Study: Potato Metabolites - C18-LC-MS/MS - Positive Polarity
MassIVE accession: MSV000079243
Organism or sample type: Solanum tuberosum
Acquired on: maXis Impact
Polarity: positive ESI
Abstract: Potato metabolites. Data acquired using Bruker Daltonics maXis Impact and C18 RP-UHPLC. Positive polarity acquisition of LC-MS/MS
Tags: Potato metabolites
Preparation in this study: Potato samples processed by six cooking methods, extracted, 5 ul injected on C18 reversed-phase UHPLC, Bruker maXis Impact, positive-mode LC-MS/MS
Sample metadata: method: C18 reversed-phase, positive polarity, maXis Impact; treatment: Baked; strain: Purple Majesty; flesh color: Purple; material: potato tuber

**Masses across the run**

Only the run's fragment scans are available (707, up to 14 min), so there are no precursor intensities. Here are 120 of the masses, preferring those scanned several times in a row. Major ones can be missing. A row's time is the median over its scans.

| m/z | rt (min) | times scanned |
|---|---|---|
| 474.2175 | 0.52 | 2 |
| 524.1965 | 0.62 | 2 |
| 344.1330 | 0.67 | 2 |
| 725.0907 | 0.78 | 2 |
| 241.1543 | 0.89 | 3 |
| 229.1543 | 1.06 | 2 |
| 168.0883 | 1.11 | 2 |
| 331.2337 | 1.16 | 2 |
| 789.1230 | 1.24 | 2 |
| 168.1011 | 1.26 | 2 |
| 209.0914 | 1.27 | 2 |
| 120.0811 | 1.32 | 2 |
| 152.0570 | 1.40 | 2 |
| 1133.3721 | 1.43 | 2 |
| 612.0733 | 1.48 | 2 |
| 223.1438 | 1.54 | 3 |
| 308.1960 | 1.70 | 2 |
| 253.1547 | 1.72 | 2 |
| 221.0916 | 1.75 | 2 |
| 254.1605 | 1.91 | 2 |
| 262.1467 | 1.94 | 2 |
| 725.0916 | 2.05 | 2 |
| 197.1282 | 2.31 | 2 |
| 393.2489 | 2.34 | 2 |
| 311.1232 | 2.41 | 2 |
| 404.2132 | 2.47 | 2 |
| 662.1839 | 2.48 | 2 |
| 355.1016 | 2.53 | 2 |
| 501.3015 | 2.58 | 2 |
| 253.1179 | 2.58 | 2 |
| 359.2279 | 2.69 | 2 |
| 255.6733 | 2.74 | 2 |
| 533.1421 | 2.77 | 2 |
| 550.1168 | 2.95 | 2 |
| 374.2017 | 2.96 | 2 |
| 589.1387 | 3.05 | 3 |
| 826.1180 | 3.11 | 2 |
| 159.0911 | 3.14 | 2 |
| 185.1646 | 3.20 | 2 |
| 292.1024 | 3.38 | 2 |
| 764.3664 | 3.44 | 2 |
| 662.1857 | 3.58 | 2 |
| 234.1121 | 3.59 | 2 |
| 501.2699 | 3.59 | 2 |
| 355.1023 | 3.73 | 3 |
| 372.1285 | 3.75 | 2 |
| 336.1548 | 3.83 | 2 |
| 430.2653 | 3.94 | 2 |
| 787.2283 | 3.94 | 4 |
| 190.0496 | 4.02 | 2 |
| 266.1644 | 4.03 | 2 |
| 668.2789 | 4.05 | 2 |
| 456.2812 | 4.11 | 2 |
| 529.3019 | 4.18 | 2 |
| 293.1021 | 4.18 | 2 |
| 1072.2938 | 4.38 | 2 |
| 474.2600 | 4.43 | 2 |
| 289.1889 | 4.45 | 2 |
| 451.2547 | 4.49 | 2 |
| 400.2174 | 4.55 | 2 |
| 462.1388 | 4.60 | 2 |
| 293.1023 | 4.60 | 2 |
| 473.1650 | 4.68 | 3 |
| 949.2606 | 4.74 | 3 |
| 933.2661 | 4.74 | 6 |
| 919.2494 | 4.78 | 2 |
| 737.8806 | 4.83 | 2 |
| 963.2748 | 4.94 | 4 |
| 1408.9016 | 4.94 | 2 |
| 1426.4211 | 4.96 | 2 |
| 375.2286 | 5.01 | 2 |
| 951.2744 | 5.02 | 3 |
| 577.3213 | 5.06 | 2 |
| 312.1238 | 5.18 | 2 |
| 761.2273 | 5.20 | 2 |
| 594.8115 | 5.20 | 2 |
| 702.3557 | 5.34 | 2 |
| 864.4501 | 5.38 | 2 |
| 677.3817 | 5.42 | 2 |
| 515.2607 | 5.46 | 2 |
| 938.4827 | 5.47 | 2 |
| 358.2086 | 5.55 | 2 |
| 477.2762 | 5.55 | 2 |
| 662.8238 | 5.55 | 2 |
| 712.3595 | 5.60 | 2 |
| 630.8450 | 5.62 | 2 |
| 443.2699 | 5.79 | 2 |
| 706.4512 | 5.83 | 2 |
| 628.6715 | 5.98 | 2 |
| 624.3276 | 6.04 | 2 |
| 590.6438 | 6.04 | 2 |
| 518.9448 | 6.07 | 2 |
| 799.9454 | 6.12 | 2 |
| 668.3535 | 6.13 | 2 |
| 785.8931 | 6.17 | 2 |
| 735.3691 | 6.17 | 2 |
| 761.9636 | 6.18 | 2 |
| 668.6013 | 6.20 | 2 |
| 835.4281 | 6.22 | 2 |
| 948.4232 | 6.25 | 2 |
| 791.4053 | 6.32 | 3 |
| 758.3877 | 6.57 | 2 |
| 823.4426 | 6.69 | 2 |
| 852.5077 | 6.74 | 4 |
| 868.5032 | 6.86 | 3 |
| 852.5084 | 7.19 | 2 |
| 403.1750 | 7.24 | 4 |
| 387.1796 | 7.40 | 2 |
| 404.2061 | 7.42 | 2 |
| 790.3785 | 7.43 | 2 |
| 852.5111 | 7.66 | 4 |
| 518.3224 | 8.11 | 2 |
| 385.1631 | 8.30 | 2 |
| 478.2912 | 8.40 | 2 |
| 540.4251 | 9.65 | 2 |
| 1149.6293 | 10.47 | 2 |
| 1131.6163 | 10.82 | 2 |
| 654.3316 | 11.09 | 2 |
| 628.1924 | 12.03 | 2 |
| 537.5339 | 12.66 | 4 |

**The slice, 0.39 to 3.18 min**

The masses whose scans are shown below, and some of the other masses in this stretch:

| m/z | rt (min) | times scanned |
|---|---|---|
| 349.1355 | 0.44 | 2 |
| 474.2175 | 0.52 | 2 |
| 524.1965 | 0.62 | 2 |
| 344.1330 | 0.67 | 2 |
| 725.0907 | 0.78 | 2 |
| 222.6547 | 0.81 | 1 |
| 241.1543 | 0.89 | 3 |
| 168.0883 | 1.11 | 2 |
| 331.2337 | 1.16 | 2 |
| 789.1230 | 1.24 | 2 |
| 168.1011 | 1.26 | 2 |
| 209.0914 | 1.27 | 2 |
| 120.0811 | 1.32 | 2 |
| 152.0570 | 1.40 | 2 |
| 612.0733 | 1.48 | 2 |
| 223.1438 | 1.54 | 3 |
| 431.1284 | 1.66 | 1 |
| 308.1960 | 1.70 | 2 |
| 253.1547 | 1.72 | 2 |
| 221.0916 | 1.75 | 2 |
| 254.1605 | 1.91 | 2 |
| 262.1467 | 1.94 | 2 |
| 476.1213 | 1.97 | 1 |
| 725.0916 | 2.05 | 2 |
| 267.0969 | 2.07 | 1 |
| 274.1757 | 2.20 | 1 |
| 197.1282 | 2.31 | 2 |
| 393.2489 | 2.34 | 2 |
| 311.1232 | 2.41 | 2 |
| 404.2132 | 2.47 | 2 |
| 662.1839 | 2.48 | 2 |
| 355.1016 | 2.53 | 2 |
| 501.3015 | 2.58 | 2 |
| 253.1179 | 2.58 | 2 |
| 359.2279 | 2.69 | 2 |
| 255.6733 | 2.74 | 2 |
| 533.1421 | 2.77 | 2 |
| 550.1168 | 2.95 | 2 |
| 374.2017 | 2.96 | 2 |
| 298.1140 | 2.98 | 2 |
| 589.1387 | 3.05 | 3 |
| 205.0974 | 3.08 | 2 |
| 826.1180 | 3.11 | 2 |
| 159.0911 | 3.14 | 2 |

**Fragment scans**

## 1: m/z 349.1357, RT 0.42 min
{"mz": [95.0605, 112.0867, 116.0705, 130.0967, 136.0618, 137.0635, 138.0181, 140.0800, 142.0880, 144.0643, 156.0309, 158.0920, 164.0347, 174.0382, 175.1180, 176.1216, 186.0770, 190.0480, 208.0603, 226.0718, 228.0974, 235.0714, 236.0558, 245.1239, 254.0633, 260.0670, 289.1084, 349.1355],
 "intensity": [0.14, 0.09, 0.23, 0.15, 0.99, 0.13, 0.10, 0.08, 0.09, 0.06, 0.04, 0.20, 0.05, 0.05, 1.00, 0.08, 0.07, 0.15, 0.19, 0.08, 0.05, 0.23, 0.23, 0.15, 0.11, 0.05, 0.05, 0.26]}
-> C12H21N4O8+; most likely C12H20N4O8 as [M+H]+. No structure assigned. Confidence 0.91. Class: Carboxylic acids and derivatives.
Candidates for C12H20N4O8 [M+H]+, with the chance of each:
- N=C(N)NCCCC(NC(=O)C(O)(CC(=O)O)CC(=O)O)C(=O)O 26%
- N2-(2-Carboxymethyl-2-hydroxysuccinoyl)arginine, COC(=O)C(O)(CC(=O)O)C(=O)NC(CCCNC(=N)N)C(=O)O 6%
- something else 68%

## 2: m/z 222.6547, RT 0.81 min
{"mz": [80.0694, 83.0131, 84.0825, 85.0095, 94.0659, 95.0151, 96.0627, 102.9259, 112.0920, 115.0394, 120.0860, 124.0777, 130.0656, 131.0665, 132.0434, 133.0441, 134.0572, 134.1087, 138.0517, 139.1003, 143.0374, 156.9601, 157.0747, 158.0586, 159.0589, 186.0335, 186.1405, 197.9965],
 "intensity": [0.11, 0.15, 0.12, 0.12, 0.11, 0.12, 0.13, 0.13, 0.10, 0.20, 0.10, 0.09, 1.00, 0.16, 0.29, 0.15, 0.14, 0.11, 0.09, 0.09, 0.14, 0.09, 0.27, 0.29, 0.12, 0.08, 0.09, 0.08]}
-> Unassigned.

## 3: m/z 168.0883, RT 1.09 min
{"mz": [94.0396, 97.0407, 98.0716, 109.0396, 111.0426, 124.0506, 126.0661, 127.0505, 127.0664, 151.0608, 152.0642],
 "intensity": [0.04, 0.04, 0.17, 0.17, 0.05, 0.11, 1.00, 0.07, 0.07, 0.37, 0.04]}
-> C6H10N5O+; most likely C6H9N5O as [M+H]+. No structure assigned. Confidence 1.00. Class: Diazines.

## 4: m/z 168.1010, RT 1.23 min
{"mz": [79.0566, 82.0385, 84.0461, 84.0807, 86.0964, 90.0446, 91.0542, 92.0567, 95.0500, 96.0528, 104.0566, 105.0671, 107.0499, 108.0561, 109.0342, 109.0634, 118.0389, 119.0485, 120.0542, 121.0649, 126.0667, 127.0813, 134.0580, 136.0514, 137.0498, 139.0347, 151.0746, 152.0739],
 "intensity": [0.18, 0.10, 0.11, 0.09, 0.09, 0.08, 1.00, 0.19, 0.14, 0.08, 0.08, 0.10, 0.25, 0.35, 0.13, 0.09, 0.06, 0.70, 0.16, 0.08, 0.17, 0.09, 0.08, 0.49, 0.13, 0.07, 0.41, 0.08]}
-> The ion is C9H14NO2+. Confidence 0.99.

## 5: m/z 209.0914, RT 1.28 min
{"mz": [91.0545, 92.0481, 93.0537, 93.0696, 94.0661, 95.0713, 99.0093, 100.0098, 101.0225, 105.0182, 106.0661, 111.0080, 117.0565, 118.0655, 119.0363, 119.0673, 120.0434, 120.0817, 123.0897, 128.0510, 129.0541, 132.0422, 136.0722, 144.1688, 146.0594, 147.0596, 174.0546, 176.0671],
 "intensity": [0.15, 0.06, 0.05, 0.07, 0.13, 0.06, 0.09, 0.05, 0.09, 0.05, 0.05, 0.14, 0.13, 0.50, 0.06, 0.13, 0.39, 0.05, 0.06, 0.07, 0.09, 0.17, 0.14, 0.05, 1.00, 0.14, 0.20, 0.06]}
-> Formula C10H12N2O3, ion [M+H]+. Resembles Kynurenine (Nc1ccccc1C(=O)CC(N)C(=O)O) but not peak for peak; possibly an isomer. Compound class: Organooxygen compounds.

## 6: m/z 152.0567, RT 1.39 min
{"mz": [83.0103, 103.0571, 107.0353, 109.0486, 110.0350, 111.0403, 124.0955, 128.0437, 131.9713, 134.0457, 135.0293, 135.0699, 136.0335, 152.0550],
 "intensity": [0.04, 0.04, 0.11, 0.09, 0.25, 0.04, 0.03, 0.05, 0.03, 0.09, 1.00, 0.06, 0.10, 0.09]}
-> The ion is C5H6N5O+. Confidence 1.00. Class: Imidazopyrimidines.

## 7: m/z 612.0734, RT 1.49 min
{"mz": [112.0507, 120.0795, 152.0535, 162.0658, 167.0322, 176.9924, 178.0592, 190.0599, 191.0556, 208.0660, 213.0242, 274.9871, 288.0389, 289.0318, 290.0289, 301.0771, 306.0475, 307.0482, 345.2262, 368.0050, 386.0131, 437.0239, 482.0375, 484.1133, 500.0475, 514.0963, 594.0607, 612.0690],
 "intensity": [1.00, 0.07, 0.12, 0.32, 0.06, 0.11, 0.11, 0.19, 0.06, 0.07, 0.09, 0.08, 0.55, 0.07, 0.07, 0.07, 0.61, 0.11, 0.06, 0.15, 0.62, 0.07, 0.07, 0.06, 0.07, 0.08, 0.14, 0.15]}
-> C18H24N5O15P2+; most likely C18H23N5O15P2 as [M+H]+. No structure assigned. Confidence 0.92. Class: Pyrimidine nucleotides.
Candidates for C18H23N5O15P2 [M+H]+, with the chance of each:
- Nc1ccn(C2OC3COP(=O)(O)OC4C(COP(=O)(O)OC3C2O)OC(n2ccc(=O)[nH]c2=O)C4O)c(=O)n1 11%
- Nc1ccn(C2OC(COP(=O)(O)OC3C(CO)OC(n4ccc(=O)[nH]c4=O)C3O)C3OP(=O)(O)OC32)c(=O)n1 (in silico) 6%
- something else 83%

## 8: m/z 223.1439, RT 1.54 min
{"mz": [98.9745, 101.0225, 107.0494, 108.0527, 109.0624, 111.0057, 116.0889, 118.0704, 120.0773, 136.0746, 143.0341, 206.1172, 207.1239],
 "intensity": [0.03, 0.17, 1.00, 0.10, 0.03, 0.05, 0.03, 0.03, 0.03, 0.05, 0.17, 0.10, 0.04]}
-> The ion is C12H19N2O2+. Confidence 1.00.

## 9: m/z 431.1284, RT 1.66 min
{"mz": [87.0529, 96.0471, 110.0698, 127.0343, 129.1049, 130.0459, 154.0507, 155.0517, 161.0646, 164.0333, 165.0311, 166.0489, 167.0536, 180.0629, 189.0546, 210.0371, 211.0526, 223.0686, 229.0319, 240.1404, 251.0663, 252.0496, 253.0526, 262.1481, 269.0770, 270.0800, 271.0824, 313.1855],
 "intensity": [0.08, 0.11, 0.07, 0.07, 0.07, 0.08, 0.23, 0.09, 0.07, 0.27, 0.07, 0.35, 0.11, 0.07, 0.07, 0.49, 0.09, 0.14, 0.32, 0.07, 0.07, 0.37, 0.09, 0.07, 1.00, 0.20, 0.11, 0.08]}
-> Precursor loses C6H10O5 to 269.0770. By mass alone: 154.0507 C7H8NO3+.

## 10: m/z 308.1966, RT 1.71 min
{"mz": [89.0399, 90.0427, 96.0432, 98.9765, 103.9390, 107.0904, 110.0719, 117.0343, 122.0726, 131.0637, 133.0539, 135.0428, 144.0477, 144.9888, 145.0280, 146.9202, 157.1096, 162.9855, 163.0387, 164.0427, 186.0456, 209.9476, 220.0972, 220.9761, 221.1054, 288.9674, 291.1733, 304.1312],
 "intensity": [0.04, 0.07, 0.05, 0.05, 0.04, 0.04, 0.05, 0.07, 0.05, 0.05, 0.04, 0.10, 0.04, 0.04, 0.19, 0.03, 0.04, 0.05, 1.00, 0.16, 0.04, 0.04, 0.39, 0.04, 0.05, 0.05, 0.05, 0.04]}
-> C16H26N3O3+; most likely C16H25N3O3 as [M+H]+. No structure assigned. Confidence 0.93.
Candidates for C16H25N3O3 [M+H]+, with the chance of each:
- N-caffeoylspermidine, NCCCCNCCCNC(=O)C=Cc1ccc(O)c(O)c1 33%
- NCCCNCCCCNC(=O)C=Cc1ccc(O)c(O)c1 (in silico) 14%
- something else 53%

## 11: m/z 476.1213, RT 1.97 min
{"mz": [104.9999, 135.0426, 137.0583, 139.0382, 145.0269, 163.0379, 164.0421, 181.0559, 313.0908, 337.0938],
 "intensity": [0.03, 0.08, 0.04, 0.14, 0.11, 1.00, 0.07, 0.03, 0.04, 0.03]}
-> The ion is C19H26NO11S+. Confidence 0.97. Class: Carboxylic acids and derivatives.

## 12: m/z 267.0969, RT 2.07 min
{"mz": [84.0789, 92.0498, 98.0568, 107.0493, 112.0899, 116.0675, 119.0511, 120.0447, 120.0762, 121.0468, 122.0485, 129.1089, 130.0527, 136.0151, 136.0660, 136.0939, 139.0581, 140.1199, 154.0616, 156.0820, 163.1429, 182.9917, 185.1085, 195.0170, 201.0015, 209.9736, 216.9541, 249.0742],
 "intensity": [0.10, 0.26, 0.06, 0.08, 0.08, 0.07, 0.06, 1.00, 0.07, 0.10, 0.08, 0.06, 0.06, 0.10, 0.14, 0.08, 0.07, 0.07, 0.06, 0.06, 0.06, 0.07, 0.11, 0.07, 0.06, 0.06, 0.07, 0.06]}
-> C12H15N2O5+; most likely C12H14N2O5 as [M+H]+. No structure assigned. Confidence 0.84.
Candidates for C12H14N2O5 [M+H]+, with the chance of each:
- Aminobenzoyl-glutamate, Nc1ccc(C(=O)NC(CCC(=O)O)C(=O)O)cc1 36%
- something else 64%

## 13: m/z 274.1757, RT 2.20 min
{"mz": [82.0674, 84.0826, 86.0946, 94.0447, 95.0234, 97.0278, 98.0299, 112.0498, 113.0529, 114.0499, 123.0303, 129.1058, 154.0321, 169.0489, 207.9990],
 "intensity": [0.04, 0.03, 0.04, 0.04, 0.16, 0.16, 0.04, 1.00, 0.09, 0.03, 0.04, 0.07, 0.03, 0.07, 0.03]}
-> By mass alone: 112.0498 C4H6N3O+.

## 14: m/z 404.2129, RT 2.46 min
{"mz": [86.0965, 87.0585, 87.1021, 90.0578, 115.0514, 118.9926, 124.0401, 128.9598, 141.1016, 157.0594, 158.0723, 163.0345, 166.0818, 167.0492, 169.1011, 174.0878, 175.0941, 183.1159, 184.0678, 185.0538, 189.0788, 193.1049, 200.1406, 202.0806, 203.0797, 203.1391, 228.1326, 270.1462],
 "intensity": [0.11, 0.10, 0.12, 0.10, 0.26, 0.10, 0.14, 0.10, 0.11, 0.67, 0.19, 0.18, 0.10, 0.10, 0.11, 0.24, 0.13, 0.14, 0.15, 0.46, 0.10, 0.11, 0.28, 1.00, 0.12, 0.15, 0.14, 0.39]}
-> C16H30N5O7+; most likely C16H29N5O7 as [M+H]+. No structure assigned. Confidence 0.93.
Candidates for C16H29N5O7 [M+H]+, with the chance of each:
- CC(C)CC(NC(=O)C(CC(N)=O)NC(=O)C(N)CO)C(=O)NC(C)C(=O)O (in silico) 12%
- CCC(C)C(NC(=O)C(CC(N)=O)NC(=O)C(N)CO)C(=O)NC(C)C(=O)O (in silico) 4%
- something else 84%

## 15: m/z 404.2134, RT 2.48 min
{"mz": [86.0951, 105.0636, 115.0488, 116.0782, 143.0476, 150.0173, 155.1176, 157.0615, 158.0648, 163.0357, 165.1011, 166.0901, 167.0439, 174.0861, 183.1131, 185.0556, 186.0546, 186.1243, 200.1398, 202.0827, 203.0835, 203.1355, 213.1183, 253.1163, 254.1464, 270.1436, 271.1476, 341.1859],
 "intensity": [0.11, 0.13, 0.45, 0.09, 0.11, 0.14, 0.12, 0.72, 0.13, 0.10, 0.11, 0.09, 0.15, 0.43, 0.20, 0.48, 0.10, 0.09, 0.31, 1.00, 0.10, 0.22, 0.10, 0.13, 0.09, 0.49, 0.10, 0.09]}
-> C16H30N5O7+; most likely C16H29N5O7 as [M+H]+. No structure assigned. Confidence 0.96.
Candidates for C16H29N5O7 [M+H]+, with the chance of each:
- CC(C)CC(NC(=O)C(CC(N)=O)NC(=O)C(N)CO)C(=O)NC(C)C(=O)O (in silico) 12%
- CCC(C)C(NC(=O)C(CC(N)=O)NC(=O)C(N)CO)C(=O)NC(C)C(=O)O (in silico) 4%
- something else 84%

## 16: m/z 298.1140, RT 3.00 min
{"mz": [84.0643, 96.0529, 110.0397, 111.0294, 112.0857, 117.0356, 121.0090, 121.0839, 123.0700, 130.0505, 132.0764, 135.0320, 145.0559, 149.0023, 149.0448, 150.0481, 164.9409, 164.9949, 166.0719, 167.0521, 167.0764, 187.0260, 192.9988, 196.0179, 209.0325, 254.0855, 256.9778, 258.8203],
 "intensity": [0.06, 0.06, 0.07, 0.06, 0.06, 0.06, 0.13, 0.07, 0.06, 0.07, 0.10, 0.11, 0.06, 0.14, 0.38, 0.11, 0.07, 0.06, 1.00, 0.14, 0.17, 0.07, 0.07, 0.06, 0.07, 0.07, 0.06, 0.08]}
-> The ion is C11H16N5O5+. Confidence 0.99. Class: Purine nucleosides.

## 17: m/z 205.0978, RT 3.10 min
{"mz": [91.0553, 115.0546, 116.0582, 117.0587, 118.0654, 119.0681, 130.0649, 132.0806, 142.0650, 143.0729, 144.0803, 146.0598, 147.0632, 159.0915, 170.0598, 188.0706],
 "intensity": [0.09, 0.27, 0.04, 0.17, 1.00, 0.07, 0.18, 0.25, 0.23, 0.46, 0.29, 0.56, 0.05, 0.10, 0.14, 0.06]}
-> Level 2: Tryptophan | C11H12N2O2 | [M+H]+ | c12ccccc1[nH]cc2CC(N)C(=O)O. Compound class: Indoles and derivatives.

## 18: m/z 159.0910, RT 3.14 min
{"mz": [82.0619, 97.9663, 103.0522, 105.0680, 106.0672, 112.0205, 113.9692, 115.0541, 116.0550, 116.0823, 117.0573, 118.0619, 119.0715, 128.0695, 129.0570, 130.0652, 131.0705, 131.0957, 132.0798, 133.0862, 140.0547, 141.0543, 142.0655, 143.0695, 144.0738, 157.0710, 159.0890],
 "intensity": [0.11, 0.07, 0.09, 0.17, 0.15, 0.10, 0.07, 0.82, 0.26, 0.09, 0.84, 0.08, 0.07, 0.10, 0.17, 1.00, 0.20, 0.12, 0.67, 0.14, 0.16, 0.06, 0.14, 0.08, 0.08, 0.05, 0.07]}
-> C10H11N2+; most likely C10H10N2 as [M+H]+. No structure assigned. Confidence 0.92. Class: Indoles and derivatives.
Candidates for C10H10N2 [M+H]+, with the chance of each:
- 1,2,3,4-tetrahydropyrrolo[2,3-b]indole, c1ccc2c3c([nH]c2c1)NCC3 39%
- 3-(aziridin-2-yl)-1H-indole, c1ccc2c(C3CN3)c[nH]c2c1 10%
- 2-(1H-indol-3-yl)ethanimine, N=CCc1c[nH]c2ccccc12 6%
- something else 45%

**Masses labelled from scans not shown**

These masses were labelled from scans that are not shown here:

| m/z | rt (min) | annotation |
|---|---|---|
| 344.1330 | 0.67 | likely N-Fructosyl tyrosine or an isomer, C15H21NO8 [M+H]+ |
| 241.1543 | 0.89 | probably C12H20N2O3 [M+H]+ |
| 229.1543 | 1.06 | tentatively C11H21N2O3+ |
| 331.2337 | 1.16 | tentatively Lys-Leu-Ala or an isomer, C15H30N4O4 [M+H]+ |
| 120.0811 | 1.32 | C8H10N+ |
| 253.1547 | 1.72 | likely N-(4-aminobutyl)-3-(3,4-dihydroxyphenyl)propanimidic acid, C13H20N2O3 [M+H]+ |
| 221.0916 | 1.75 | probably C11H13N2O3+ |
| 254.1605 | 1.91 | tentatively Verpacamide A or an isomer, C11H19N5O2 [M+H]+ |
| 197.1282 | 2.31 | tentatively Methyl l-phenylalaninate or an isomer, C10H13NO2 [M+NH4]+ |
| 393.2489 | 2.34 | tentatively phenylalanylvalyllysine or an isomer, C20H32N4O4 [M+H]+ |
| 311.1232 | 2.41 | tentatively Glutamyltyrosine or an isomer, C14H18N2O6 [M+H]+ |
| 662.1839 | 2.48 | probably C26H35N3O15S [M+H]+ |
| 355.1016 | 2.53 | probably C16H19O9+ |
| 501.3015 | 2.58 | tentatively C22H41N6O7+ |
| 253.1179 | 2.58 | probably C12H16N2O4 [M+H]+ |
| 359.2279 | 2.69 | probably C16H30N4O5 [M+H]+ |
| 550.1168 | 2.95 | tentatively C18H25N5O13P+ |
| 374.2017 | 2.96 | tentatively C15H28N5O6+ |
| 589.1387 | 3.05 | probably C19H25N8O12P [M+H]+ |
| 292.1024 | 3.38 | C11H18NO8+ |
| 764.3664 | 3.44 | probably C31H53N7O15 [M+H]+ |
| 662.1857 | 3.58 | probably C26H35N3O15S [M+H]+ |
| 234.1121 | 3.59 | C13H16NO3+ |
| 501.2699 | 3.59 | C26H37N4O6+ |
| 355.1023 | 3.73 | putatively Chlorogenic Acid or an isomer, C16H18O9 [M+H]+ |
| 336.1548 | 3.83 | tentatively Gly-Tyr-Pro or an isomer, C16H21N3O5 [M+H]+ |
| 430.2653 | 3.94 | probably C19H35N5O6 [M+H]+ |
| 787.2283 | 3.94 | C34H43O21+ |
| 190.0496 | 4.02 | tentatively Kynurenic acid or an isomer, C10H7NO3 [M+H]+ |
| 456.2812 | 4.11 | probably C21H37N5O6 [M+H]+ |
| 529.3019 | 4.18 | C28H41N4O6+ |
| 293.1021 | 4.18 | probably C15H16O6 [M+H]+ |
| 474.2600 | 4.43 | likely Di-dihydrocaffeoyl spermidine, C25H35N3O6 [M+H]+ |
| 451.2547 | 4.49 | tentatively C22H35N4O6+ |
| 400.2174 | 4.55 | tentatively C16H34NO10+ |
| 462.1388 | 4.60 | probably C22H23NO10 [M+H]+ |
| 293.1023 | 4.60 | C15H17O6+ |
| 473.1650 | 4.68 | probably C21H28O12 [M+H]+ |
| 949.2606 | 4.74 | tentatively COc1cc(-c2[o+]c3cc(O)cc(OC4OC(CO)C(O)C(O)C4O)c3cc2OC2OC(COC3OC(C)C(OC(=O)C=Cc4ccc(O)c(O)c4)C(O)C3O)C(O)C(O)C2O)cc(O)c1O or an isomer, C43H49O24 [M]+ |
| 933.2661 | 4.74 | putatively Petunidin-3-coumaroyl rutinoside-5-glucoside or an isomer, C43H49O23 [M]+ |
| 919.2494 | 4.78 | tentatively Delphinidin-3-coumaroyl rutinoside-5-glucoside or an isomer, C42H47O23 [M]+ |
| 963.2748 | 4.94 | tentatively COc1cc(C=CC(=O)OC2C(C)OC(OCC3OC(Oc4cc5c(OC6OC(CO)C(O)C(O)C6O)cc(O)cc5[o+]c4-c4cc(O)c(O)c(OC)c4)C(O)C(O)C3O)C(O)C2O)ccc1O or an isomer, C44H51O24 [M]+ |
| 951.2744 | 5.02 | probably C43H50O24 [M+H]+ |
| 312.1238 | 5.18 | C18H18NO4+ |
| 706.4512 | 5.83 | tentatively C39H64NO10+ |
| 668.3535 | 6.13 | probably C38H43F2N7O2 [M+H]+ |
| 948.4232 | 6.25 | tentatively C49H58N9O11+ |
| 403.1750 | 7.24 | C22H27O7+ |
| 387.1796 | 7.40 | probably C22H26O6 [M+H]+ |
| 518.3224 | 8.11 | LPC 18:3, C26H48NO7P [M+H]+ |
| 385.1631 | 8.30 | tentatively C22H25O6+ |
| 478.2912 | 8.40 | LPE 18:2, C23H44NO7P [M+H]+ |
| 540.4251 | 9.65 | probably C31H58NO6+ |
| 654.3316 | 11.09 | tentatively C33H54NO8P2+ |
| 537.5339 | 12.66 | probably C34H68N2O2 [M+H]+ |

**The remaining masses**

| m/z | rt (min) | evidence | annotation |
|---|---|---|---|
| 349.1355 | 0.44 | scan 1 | probably C12H20N4O8 [M+H]+ |
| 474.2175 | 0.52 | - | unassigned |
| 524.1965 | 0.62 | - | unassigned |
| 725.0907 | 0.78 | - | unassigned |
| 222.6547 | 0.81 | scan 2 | unassigned |
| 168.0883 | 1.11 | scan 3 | probably C6H9N5O [M+H]+ |
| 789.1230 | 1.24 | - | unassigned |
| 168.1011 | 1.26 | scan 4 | C9H14NO2+ |
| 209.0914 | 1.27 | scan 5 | tentatively Kynurenine or an isomer, C10H12N2O3 [M+H]+ |
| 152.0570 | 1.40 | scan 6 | C5H6N5O+ |
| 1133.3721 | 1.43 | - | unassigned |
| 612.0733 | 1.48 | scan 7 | probably C18H23N5O15P2 [M+H]+ |
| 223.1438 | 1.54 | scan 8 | C12H19N2O2+ |
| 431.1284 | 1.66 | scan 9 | unassigned |
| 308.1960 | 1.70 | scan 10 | probably C16H25N3O3 [M+H]+ |
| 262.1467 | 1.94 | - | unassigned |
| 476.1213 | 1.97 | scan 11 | C19H26NO11S+ |
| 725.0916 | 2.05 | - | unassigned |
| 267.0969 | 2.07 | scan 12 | probably C12H14N2O5 [M+H]+ |
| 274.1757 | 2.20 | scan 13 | unassigned |
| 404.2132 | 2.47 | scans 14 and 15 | probably C16H29N5O7 [M+H]+ |
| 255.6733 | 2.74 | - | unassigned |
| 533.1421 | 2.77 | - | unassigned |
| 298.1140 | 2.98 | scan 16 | C11H16N5O5+ |
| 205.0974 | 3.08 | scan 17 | putatively Tryptophan, C11H12N2O2 [M+H]+ |
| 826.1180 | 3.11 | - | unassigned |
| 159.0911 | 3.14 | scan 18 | probably C10H10N2 [M+H]+ |
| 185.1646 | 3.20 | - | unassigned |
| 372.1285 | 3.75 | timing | probably [M+NH4]+ of the molecule that gives 355.1023 (putatively Chlorogenic Acid or an isomer) |
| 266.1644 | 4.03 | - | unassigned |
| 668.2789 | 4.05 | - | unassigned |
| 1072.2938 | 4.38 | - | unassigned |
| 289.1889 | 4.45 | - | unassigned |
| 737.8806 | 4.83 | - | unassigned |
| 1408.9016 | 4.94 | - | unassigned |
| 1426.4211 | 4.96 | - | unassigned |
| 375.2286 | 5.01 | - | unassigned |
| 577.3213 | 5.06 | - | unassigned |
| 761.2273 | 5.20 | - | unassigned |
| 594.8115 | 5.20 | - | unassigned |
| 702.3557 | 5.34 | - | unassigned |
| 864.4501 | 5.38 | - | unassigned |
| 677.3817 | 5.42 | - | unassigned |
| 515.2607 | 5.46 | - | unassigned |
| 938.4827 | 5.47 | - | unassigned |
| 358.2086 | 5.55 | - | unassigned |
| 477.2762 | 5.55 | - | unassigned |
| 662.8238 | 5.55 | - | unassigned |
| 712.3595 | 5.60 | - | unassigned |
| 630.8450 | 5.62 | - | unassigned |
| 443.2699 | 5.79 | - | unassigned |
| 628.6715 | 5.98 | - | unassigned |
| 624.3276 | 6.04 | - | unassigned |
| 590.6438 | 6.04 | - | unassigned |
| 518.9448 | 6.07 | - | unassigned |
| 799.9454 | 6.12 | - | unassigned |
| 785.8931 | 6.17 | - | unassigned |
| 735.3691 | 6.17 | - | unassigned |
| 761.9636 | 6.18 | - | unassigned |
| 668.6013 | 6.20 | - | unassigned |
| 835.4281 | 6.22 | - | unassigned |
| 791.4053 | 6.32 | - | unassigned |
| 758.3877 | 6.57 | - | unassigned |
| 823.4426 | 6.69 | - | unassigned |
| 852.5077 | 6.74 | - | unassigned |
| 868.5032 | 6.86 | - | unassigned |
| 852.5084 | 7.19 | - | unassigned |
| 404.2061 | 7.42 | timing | probably [M+NH4]+ of the molecule that gives 387.1796 (C22H26O6) |
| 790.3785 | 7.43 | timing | probably [2M+NH4]+ of the molecule that gives 387.1796 (C22H26O6) |
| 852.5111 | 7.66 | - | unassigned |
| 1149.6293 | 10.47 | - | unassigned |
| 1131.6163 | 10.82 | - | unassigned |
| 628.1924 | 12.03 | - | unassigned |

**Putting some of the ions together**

- At 3.73 min, 2 masses probably come from one molecule, putatively Chlorogenic Acid or an isomer (C16H18O9): 355.1023 [M+H]+ and 372.1285 [M+NH4]+.
- At 7.40 min, 3 masses probably come from one molecule, C22H26O6: 387.1796 [M+H]+, 404.2061 [M+NH4]+ and 790.3785 [2M+NH4]+.